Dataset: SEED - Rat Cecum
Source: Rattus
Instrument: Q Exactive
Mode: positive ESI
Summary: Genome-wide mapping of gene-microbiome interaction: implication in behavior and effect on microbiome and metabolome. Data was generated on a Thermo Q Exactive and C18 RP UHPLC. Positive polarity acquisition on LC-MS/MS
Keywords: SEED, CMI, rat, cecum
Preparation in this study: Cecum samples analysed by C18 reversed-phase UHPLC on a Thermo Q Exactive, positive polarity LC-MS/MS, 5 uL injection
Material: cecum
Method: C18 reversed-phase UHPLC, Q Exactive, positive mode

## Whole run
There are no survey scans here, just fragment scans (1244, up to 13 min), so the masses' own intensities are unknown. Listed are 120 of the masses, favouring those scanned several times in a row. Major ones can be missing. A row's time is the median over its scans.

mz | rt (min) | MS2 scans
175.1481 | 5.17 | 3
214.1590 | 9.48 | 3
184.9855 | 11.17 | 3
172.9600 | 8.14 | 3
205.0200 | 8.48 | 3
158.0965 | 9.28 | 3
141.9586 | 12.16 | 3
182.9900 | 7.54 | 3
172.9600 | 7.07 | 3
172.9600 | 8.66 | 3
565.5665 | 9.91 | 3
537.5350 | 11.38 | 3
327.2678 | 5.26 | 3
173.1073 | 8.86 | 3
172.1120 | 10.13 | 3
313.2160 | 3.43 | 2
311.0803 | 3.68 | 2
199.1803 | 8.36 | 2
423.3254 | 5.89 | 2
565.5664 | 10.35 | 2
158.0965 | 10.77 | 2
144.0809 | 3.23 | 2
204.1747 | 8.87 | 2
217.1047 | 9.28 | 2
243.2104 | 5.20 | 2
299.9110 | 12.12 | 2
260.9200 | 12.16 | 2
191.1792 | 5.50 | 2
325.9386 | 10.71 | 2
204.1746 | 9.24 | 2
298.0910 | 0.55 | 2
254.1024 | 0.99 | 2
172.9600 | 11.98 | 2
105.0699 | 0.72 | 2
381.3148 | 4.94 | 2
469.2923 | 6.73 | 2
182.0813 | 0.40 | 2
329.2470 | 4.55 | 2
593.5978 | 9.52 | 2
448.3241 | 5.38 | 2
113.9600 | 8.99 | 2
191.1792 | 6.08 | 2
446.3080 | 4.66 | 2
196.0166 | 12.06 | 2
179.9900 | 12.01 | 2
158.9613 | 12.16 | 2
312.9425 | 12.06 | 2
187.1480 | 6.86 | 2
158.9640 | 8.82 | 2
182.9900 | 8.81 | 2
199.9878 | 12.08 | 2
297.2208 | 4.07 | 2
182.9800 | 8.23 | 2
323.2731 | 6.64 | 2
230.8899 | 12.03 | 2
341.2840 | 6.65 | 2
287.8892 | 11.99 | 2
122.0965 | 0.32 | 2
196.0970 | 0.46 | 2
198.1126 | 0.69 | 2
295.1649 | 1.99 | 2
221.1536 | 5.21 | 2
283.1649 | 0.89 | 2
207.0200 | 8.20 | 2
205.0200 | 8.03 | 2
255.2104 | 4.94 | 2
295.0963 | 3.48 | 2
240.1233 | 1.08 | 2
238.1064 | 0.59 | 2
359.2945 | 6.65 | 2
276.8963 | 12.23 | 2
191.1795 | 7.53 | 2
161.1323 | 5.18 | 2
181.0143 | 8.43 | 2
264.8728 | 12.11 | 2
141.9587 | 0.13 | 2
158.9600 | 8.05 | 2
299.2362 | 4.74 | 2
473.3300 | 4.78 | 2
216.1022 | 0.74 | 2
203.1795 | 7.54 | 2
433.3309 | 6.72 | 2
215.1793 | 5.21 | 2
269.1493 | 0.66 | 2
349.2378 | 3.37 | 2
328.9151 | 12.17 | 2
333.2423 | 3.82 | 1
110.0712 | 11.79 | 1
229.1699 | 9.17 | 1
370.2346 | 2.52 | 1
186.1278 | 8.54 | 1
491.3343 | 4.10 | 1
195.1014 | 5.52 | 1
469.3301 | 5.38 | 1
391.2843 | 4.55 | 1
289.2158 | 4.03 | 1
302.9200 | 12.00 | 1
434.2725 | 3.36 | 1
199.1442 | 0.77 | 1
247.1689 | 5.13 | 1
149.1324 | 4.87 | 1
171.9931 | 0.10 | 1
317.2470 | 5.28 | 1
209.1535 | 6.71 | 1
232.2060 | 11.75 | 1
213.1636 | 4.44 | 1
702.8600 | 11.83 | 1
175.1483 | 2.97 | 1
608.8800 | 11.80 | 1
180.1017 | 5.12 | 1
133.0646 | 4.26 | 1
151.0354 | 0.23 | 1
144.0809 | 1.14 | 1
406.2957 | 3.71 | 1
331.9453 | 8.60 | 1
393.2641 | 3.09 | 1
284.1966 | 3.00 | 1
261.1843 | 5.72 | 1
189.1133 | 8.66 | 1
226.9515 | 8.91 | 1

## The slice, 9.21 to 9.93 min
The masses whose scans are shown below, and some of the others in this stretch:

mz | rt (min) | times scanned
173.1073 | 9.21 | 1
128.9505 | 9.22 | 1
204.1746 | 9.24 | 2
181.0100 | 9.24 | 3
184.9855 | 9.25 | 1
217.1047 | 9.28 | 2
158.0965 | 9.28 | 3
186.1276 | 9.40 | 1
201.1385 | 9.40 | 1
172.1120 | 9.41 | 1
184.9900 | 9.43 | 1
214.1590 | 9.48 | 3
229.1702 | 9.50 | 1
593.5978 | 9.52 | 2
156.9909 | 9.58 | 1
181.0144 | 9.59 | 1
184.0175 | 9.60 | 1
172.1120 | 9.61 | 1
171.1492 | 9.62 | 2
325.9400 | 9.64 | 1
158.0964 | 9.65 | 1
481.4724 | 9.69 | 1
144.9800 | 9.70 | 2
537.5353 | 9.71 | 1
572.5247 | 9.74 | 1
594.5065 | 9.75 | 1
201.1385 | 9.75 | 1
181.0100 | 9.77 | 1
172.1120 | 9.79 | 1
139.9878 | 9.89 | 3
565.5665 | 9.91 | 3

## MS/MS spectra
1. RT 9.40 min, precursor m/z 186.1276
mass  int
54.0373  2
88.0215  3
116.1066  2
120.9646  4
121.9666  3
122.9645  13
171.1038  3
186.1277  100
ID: Best ion formula, uncertain: C13H16N+. Possibly formed in the source.

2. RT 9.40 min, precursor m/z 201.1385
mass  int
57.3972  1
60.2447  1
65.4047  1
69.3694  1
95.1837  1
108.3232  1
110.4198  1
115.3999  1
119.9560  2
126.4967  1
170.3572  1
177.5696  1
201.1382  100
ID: Ion formula C13H17N2+; adduct and structure open. A better scan would help confirm this.

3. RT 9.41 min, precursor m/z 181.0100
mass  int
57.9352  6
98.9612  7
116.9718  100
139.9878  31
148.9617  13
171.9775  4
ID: Reads as inorganic or metal-containing ion.

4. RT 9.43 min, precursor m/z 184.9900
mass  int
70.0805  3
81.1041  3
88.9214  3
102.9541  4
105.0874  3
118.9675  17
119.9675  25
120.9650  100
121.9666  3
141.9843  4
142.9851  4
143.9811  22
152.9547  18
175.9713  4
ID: Reads as inorganic or metal-containing ion.

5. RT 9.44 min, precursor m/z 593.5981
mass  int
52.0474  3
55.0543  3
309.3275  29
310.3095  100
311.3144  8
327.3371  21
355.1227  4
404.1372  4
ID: [M+H]+ of C38H76N2O2; probably CCCCCCCCCCCCCCCCCC(=O)NCCNC(=O)CCCCCCCCCCCCCCCCC or a near isomer. Likely class: Fatty Acyls.
Fragment ions: 327.3371 C20H43N2O+ | 310.3095 C20H40NO+ | 309.3275 C20H41N2+

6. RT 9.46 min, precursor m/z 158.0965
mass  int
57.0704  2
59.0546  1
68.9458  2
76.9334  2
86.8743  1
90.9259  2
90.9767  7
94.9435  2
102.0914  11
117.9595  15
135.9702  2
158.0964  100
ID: Reads as inorganic or metal-containing ion. A better scan would help confirm this.

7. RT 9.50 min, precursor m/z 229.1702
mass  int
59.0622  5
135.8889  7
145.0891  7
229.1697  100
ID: Best ion formula, uncertain: C15H21N2+.

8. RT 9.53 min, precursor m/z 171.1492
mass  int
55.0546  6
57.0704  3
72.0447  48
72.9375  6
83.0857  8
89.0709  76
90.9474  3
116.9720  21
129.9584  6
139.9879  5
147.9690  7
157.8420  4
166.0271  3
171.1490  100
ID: Tentatively 3-Cyclohexyl-1,1-dimethylurea, CN(C)C(=O)NC1CCCCC1 (C9H18N2O, [M+H]+).
Fragment ions: 171.1490 C9H19N2O+ precursor | 89.0709 C3H9N2O+ loss of C6H10 | 83.0857 C6H11+ loss of C3H8N2O | 72.0447 C3H6NO+ loss of C6H13N | 57.0704 C4H9+ loss of C5H10N2O | 55.0546 C4H7+ loss of C5H12N2O
Candidates for C9H18N2O [M+H]+, with the chance of each: 3-Cyclohexyl-1,1-dimethylurea, CN(C)C(=O)NC1CCCCC1 (0.58) | other (0.42)

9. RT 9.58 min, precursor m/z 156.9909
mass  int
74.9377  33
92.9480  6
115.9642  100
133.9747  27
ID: Reads as inorganic or metal-containing ion.

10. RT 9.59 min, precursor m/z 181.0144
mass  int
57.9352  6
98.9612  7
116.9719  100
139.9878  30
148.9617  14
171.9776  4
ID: Reads as inorganic or metal-containing ion.

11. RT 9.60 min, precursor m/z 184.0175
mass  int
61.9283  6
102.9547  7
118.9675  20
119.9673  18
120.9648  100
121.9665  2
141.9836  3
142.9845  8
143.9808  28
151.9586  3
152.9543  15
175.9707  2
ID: Reads as inorganic or metal-containing ion.

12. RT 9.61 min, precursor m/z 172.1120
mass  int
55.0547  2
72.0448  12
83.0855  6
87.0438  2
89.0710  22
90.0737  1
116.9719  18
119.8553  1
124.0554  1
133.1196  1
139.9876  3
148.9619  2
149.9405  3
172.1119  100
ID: Best ion formula, uncertain: C12H14N+. This ion alone may not settle the call.

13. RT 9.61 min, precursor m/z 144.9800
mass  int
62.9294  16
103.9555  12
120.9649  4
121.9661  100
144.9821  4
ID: Reads as inorganic or metal-containing ion. A better scan would help confirm this.

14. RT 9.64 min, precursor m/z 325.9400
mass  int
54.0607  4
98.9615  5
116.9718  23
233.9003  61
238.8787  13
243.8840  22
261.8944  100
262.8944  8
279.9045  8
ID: Reads as inorganic or metal-containing ion.

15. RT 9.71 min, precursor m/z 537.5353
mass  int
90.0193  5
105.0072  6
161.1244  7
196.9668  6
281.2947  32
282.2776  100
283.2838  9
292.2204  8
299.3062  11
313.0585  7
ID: Ion formula C34H69N2O2+; adduct and structure open. A better scan would help confirm this.

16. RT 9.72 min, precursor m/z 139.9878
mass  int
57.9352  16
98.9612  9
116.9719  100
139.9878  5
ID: Reads as inorganic or metal-containing ion.

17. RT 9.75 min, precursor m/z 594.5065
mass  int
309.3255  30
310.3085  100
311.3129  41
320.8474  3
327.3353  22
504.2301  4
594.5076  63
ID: Ion formula C34H69NNaO5+; adduct and structure open. This ion alone may not settle the call.

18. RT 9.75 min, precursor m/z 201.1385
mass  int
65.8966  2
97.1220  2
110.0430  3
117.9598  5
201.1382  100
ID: Best ion formula, uncertain: C13H17N2+. A better scan would help confirm this.

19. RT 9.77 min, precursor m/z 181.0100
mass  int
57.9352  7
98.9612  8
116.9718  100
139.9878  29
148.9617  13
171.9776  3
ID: Reads as inorganic or metal-containing ion.

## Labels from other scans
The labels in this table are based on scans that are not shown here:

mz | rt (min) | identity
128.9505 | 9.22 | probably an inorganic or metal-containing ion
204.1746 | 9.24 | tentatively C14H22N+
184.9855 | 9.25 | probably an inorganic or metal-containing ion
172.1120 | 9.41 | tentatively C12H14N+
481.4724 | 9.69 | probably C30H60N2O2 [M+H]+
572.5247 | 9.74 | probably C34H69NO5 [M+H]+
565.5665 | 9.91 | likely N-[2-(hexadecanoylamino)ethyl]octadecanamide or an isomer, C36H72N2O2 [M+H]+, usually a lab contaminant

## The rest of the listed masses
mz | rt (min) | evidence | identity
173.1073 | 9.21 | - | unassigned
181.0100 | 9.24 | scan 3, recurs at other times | probably an inorganic or metal-containing ion (perhaps background, or a peak's tail)
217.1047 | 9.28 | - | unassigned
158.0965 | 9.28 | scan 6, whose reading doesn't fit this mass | unassigned
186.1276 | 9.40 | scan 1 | tentatively C13H16N+
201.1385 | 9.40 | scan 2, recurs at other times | probably C13H17N2+ (perhaps background, or a peak's tail)
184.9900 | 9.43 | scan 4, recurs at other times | probably an inorganic or metal-containing ion (perhaps background, or a peak's tail)
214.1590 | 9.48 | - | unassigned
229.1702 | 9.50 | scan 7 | tentatively C15H21N2+
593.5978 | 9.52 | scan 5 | likely CCCCCCCCCCCCCCCCCC(=O)NCCNC(=O)CCCCCCCCCCCCCCCCC or an isomer, C38H76N2O2 [M+H]+, usually a lab contaminant
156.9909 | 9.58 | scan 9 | probably an inorganic or metal-containing ion
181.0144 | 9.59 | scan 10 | probably an inorganic or metal-containing ion
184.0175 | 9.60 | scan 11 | probably an inorganic or metal-containing ion
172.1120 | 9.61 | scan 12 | tentatively C12H14N+
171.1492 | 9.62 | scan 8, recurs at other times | tentatively 3-Cyclohexyl-1,1-dimethylurea, C9H18N2O [M+H]+ (perhaps background, or a peak's tail)
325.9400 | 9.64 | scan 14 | probably an inorganic or metal-containing ion
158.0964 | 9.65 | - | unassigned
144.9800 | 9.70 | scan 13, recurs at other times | probably an inorganic or metal-containing ion (perhaps background, or a peak's tail)
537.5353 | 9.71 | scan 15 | probably C34H69N2O2+
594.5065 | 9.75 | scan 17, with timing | probably [M+Na]+ of the molecule that gives 572.5247 (C34H69NO5)
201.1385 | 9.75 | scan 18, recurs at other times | tentatively C13H17N2+ (perhaps background, or a peak's tail)
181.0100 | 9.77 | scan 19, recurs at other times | probably an inorganic or metal-containing ion (perhaps background, or a peak's tail)
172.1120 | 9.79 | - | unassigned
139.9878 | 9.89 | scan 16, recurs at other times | probably an inorganic or metal-containing ion (perhaps background, or a peak's tail)

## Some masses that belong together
- At 9.74 min, 2 masses probably come from one molecule, C34H69NO5: 572.5247 [M+H]+ and 594.5065 [M+Na]+.